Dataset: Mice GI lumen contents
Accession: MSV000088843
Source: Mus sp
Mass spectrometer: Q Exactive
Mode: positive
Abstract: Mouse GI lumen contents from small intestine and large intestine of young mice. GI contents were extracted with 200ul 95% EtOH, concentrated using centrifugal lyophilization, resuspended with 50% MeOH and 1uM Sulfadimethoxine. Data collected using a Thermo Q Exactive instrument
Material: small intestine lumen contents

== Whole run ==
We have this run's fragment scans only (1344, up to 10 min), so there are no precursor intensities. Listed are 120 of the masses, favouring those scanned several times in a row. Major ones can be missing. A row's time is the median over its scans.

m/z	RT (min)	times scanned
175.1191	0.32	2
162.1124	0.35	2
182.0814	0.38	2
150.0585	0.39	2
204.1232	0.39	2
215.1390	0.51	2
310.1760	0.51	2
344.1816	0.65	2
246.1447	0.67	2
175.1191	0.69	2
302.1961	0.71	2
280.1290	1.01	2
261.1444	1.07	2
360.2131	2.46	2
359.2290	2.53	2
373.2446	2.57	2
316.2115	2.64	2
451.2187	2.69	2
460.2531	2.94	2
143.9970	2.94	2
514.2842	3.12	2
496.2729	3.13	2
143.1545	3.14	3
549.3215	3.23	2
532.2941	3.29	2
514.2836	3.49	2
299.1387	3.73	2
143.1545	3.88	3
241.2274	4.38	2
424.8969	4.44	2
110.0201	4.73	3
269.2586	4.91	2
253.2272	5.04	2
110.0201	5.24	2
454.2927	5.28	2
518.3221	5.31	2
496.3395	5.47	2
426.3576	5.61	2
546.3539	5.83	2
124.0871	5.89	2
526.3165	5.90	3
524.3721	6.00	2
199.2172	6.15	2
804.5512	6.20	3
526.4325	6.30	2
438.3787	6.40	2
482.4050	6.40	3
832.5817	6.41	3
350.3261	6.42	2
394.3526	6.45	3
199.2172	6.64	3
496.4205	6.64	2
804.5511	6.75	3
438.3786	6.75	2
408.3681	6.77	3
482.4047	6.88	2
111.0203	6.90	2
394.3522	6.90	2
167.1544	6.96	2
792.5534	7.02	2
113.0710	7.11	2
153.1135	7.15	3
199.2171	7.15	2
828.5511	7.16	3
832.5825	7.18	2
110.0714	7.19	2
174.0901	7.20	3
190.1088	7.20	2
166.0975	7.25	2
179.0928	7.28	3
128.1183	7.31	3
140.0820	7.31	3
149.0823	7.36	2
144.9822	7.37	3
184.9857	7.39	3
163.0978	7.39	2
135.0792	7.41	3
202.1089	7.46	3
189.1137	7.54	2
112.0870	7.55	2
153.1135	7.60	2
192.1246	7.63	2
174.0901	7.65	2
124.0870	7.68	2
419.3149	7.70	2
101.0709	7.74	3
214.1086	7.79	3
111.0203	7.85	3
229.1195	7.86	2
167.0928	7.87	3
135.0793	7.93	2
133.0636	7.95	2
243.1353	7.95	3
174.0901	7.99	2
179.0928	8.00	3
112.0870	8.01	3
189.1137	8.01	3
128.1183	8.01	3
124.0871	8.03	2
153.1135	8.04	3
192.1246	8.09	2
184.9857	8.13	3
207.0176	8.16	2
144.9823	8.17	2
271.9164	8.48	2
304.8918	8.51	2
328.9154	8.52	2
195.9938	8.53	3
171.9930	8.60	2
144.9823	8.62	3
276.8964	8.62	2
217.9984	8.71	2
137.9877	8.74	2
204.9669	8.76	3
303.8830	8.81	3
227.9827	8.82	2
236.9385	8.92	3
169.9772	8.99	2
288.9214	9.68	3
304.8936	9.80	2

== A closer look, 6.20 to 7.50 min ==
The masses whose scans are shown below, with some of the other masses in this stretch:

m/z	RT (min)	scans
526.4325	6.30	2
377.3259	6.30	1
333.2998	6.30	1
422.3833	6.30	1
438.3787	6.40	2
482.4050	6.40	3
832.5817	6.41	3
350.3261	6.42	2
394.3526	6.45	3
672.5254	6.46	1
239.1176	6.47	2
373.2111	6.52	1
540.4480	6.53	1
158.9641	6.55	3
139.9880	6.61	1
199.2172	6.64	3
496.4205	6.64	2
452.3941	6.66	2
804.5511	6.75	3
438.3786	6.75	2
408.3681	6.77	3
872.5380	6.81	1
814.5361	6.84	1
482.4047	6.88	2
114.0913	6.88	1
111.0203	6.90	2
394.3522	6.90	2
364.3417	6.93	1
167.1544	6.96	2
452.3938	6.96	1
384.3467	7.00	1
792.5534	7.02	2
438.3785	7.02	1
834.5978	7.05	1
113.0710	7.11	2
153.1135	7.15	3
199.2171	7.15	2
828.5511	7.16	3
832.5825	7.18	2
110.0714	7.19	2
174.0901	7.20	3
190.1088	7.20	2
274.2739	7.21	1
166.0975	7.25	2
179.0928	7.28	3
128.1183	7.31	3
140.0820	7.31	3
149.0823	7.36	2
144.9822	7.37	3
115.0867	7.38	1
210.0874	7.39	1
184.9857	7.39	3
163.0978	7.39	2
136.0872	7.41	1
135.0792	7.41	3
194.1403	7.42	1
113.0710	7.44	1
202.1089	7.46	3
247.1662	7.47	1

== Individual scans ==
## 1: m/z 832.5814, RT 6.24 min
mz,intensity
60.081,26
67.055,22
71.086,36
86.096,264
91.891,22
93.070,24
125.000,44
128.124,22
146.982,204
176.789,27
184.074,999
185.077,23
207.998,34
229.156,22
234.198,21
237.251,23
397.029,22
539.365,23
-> Tentative composition C46H84NNaO8P+. (p = 0.81). Class: Glycerophospholipids.
Peaks:
146.982: C2H5NaO4P+
86.096: C5H12N+

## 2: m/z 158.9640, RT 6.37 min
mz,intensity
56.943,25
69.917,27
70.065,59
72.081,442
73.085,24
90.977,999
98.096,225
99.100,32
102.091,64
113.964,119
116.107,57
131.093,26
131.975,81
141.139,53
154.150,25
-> Likely salt cluster ion. A better scan would help confirm this. (p = 0.78)

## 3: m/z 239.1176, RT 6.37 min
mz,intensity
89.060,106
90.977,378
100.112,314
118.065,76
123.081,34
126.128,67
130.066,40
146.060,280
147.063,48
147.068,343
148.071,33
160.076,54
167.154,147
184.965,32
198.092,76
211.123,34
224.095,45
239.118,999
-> The ion is C15H15N2O+. A better scan would help confirm this.

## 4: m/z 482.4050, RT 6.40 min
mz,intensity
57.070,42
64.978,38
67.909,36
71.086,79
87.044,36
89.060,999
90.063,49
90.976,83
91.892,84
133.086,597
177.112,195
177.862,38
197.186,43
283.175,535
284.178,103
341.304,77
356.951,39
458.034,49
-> Likely formula C25H52O7 ([M+NH4]+, ion C25H56NO7+). (p = 0.86).
Peaks:
283.175: C12H27O7+
71.086: C5H11+
57.070: C4H9+
Candidates for C25H52O7 [M+NH4]+, with the chance of each:
CCCCCCCCCCCCCOCCOCCOCCOCCOCCOCCO 27%
CCCCCCCCCCCC(C)OCCOCCOCCOCCOCCOCCO (in silico) 8%
other 65%

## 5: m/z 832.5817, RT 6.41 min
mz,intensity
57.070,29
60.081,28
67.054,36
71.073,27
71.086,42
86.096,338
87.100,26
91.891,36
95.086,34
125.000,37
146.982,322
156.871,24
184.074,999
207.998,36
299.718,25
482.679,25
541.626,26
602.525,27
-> Tentative composition C46H84NNaO8P+. (p = 0.81). Class: Glycerophospholipids.
Peaks:
146.982: C2H5NaO4P+
86.096: C5H12N+
71.086: C5H11+

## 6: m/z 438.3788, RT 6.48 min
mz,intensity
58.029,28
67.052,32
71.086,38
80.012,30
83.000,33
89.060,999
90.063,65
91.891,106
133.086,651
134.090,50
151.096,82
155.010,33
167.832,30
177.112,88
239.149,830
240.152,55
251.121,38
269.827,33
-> Likely formula C23H48O6 ([M+NH4]+, ion C23H52NO6+). (p = 0.89). Class: Organooxygen compounds.
Peaks:
239.149: C10H23O6+
151.096: C6H15O4+
Candidates for C23H48O6 [M+NH4]+, with the chance of each:
2-[2-[2-[2-(2-tridecoxyethoxy)ethoxy]ethoxy]ethoxy]ethanol, CCCCCCCCCCCCCOCCOCCOCCOCCOCCO 13%
CCCCCCCCCCCC(C)OCCOCCOCCOCCOCCO (in silico) 8%
CCCCCCCC(CCCCC)OCCOCCOCCOCCOCCO 3%
other 76%

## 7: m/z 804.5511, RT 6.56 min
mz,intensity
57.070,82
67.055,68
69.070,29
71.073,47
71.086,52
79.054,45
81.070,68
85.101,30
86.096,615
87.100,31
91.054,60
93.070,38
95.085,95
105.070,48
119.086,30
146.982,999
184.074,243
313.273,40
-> Likely formula C44H80NO8P ([M+Na]+, ion C44H80NNaO8P+). (p = 0.75). Class: Glycerophospholipids.
Peaks:
146.982: C2H5NaO4P+
105.070: C8H9+
95.085: C7H11+
91.054: C7H7+
86.096: C5H12N+
81.070: C6H9+
79.054: C6H7+
71.086: C5H11+
67.055: C5H7+
57.070: C4H9+

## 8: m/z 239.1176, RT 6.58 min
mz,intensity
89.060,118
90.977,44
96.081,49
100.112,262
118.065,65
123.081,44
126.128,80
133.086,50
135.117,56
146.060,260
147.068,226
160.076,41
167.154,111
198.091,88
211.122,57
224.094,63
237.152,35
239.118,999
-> The ion is C15H15N2O+. A better scan would help confirm this. (p = 0.98).
Peaks:
239.118: C15H15N2O+ (precursor)
224.094: C14H12N2O+•
211.122: C14H15N2+
198.091: C13H12NO+
160.076: C10H10NO+
147.068: C9H9NO+•
146.060: C9H8NO+
123.081: C8H11O+
118.065: C8H8N+
96.081: C6H10N+

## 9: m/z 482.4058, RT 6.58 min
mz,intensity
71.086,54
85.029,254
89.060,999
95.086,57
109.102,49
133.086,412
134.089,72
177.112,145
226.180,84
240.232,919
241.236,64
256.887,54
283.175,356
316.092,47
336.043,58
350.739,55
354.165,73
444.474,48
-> The ion is C25H56NO7+. (p = 0.95). Class: Organooxygen compounds. A better scan would help confirm this.
Peaks:
283.175: C12H27O7+
240.232: C15H30NO+
226.180: C13H24NO2+
109.102: C8H13+
95.086: C7H11+
85.029: C4H5O2+
71.086: C5H11+

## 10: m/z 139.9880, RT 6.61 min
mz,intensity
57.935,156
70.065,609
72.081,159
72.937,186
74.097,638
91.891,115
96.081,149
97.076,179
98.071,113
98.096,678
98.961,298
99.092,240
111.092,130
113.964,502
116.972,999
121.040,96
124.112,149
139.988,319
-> Likely inorganic or metal-containing ion. A better scan would help confirm this. (p = 0.78)

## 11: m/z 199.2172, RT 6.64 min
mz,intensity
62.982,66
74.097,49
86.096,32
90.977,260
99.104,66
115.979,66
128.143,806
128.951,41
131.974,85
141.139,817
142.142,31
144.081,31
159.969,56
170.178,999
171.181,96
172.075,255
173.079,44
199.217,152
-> Low-mass fragments fit 141.139 C8H17N2+, 128.143 C8H18N+. Ranked ion formulas (unconfirmed): C12H27N2+ 0.50.

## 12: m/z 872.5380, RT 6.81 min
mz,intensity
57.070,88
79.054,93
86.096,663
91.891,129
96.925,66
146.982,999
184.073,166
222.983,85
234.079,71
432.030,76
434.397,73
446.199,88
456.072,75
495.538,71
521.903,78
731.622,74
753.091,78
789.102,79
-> Low-mass fragments fit 86.096 C5H12N+, 79.054 C6H7+, 57.070 C4H9+.

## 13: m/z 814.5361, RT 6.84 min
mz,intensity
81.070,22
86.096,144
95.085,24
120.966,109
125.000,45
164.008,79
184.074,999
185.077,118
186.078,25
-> The ion is C45H78NNaO8P+. (p = 0.96). Class: Glycerophospholipids. Another ion of the same compound would help confirm this.
Peaks:
164.008: C2H8NNaO4P+
86.096: C5H12N+

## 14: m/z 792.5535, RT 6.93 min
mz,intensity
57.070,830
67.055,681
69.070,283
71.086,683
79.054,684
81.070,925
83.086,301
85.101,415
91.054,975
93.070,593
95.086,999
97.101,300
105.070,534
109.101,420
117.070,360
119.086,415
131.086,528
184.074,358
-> The ion is C45H79NO8P+. (p = 0.99).
Peaks:
184.074: C5H15NO4P+
131.086: C10H11+
119.086: C9H11+
117.070: C9H9+
109.101: C8H13+
105.070: C8H9+
97.101: C7H13+
95.086: C7H11+
93.070: C7H9+
91.054: C7H7+
85.101: C6H13+
83.086: C6H11+
81.070: C6H9+
79.054: C6H7+
71.086: C5H11+
69.070: C5H9+
67.055: C5H7+
57.070: C4H9+

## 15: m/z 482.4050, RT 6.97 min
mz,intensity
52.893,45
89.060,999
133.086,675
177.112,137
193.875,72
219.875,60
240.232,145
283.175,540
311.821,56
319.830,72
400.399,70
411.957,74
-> Likely formula C25H52O7 ([M+NH4]+, ion C25H56NO7+). (p = 0.91). Class: Organooxygen compounds.
Peaks:
283.175: C12H27O7+
240.232: C15H30NO+
Candidates for C25H52O7 [M+NH4]+, with the chance of each:
CCCCCCCCCCCCCOCCOCCOCCOCCOCCOCCO 28%
CCCCCCCCCCCC(C)OCCOCCOCCOCCOCCOCCO (in silico) 6%
other 66%

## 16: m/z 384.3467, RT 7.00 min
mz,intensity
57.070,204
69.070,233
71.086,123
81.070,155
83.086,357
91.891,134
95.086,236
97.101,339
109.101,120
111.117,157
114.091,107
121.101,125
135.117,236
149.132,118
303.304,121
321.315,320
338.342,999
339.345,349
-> Likely formula C23H45NO3 ([M+H]+, ion C23H46NO3+). (p = 0.93).
Peaks:
338.342: C22H44NO+
321.315: C22H41O+
303.304: C22H39+
149.132: C11H17+
135.117: C10H15+
121.101: C9H13+
114.091: C6H12NO+
111.117: C8H15+
109.101: C8H13+
97.101: C7H13+
95.086: C7H11+
83.086: C6H11+
81.070: C6H9+
71.086: C5H11+
69.070: C5H9+
57.070: C4H9+
Candidates for C23H45NO3 [M+H]+, with the chance of each:
23-amino-23-oxotricosanoic acid, NC(=O)CCCCCCCCCCCCCCCCCCCCCC(=O)O 14%
other 86%

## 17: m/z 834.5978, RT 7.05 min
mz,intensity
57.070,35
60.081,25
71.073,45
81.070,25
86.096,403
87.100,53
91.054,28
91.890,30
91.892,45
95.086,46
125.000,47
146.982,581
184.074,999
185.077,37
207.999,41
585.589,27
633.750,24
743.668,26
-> Lipid PC 40:6 (C48H84NO8P, [M+H]+); chains and positions are not fixed. (p = 0.94).
Peaks:
184.074: C5H15NO4P+
125.000: C2H6O4P+
95.086: C7H11+
86.096: C5H12N+

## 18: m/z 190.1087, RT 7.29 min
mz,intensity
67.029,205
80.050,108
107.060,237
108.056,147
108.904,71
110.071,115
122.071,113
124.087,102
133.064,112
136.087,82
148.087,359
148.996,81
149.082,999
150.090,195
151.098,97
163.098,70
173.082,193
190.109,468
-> The ion is C9H12N5+. (p = 0.99).
Peaks:
190.109: C9H12N5+ (precursor)
173.082: C9H9N4+
163.098: C8H11N4+
151.098: C7H11N4+
150.090: C7H10N4+•
149.082: C7H9N4+
148.087: C8H10N3+
136.087: C7H10N3+
133.064: C7H7N3+•
124.087: C6H10N3+
122.071: C6H8N3+
110.071: C5H8N3+
108.056: C5H6N3+
107.060: C6H7N2+
80.050: C5H6N+
67.029: C3H3N2+

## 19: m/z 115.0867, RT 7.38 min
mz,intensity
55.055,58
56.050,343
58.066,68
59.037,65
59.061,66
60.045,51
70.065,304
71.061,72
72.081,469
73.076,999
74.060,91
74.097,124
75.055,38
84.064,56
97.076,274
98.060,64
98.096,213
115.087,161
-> Likely formula C5H10N2O ([M+H]+, ion C5H11N2O+). (p = 0.89).
Peaks:
115.087: C5H11N2O+ (precursor)
98.060: C5H8NO+
97.076: C5H9N2+
74.060: C3H8NO+
73.076: C3H9N2+
72.081: C4H10N+
71.061: C3H7N2+
70.065: C4H8N+
60.045: C2H6NO+
59.061: C2H7N2+
58.066: C3H8N+
56.050: C3H6N+
55.055: C4H7+

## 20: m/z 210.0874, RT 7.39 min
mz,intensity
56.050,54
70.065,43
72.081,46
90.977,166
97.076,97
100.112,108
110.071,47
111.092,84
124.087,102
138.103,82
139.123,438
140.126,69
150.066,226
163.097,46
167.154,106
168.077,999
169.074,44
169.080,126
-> The ion is C9H12N3O3+. (p = 0.99).
Peaks:
168.077: C7H10N3O2+
150.066: C7H8N3O+
138.103: C7H12N3+
124.087: C6H10N3+
111.092: C6H11N2+
110.071: C5H8N3+
97.076: C5H9N2+
70.065: C4H8N+
56.050: C3H6N+

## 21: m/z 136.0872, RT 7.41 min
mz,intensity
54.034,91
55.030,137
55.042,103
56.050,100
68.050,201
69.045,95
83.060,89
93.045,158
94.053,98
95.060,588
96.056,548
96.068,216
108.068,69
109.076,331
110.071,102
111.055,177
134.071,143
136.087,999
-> The ion is C7H10N3+. (p = 0.94).
Peaks:
136.087: C7H10N3+ (precursor)
110.071: C5H8N3+
109.076: C6H9N2+
108.068: C6H8N2+•
96.056: C4H6N3+
95.060: C5H7N2+
94.053: C5H6N2+•
93.045: C5H5N2+
83.060: C4H7N2+
69.045: C3H5N2+
68.050: C4H6N+
56.050: C3H6N+
55.030: C2H3N2+
54.034: C3H4N+

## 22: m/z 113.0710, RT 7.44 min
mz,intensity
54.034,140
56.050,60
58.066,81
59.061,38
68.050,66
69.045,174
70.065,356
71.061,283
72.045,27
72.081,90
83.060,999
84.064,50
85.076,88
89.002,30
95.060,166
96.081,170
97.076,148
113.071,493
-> Likely formula C5H8N2O ([M+H]+, ion C5H9N2O+). (p = 0.77).
Peaks:
113.071: C5H9N2O+ (precursor)
95.060: C5H7N2+
85.076: C4H9N2+
83.060: C4H7N2+
71.061: C3H7N2+
70.065: C4H8N+
69.045: C3H5N2+
68.050: C4H6N+
58.066: C3H8N+
56.050: C3H6N+
54.034: C3H4N+

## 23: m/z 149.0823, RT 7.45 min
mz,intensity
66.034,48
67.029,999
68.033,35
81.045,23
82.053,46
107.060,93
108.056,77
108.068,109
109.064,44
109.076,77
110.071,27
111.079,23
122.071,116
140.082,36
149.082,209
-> The ion is C7H9N4+. (p = 1.00).
Peaks:
149.082: C7H9N4+ (precursor)
122.071: C6H8N3+
109.076: C6H9N2+
108.068: C6H8N2+•
108.056: C5H6N3+
107.060: C6H7N2+
67.029: C3H3N2+
66.034: C4H4N+

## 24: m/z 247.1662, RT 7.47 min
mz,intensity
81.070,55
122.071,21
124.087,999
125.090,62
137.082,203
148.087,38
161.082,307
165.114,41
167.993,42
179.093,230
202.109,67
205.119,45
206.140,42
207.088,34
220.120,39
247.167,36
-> The ion is C12H19N6+. (p = 0.97).
Peaks:
247.167: C12H19N6+ (precursor)
206.140: C10H16N5+
205.119: C9H13N6+
202.109: C10H12N5+
165.114: C8H13N4+
161.082: C8H9N4+
137.082: C6H9N4+
124.087: C6H10N3+
81.070: C6H9+

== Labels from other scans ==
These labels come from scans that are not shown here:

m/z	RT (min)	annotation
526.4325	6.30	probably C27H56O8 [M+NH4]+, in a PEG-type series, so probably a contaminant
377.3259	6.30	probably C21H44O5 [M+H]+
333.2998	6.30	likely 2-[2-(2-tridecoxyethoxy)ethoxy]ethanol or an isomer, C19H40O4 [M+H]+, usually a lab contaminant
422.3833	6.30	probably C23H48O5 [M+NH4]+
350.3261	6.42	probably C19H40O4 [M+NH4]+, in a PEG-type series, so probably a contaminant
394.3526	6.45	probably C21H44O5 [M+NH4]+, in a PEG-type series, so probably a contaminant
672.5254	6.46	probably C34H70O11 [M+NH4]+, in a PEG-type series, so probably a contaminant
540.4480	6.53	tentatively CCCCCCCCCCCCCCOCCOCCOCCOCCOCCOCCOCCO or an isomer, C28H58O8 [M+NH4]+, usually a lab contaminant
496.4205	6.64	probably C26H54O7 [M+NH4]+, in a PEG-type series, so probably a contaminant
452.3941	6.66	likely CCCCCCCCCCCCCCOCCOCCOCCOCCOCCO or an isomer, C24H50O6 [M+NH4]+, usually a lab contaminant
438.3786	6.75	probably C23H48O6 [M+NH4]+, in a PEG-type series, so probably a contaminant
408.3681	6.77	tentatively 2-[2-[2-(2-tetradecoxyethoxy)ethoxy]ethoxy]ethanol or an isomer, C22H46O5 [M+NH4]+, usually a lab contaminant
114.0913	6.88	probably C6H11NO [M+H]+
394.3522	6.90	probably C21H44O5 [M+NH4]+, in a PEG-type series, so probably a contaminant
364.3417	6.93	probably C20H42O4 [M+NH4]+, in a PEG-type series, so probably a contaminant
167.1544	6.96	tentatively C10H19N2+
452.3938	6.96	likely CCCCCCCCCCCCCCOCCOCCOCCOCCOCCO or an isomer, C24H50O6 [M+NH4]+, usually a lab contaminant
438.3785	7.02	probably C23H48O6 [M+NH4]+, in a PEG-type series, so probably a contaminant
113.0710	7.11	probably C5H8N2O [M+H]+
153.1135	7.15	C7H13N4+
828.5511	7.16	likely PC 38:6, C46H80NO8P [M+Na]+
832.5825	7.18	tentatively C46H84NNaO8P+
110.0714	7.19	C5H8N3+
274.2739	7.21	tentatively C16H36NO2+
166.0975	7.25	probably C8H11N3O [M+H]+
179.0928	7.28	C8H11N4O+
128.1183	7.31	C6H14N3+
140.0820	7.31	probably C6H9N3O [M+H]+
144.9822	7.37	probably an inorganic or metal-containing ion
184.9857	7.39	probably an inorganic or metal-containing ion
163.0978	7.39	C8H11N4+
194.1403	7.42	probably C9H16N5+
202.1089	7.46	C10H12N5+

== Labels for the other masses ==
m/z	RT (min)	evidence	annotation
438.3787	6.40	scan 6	probably C23H48O6 [M+NH4]+, in a PEG-type series, so probably a contaminant
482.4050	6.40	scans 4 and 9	probably C25H52O7 [M+NH4]+, in a PEG-type series, so probably a contaminant
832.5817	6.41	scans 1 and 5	tentatively C46H84NNaO8P+
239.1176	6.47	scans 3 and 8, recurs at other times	probably C15H15N2O+ (perhaps background, or a peak's tail)
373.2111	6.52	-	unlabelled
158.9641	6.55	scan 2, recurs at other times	probably a salt cluster ion (perhaps background, or a peak's tail)
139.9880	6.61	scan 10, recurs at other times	probably an inorganic or metal-containing ion (perhaps background, or a peak's tail)
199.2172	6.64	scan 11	unlabelled
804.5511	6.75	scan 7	probably C44H80NO8P [M+Na]+
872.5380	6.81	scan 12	unlabelled
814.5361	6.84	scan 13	probably C45H78NNaO8P+
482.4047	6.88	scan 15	probably C25H52O7 [M+NH4]+, in a PEG-type series, so probably a contaminant
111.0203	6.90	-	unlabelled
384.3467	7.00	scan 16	probably C23H45NO3 [M+H]+
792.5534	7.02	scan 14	C45H79NO8P+
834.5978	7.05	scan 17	PC 40:6, C48H84NO8P [M+H]+
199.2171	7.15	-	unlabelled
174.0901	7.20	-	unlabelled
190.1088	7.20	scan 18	C9H12N5+
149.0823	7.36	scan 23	C7H9N4+
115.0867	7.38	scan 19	probably C5H10N2O [M+H]+
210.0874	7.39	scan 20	C9H12N3O3+
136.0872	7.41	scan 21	C7H10N3+
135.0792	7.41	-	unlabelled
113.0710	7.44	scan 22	probably C5H8N2O [M+H]+
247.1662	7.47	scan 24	C12H19N6+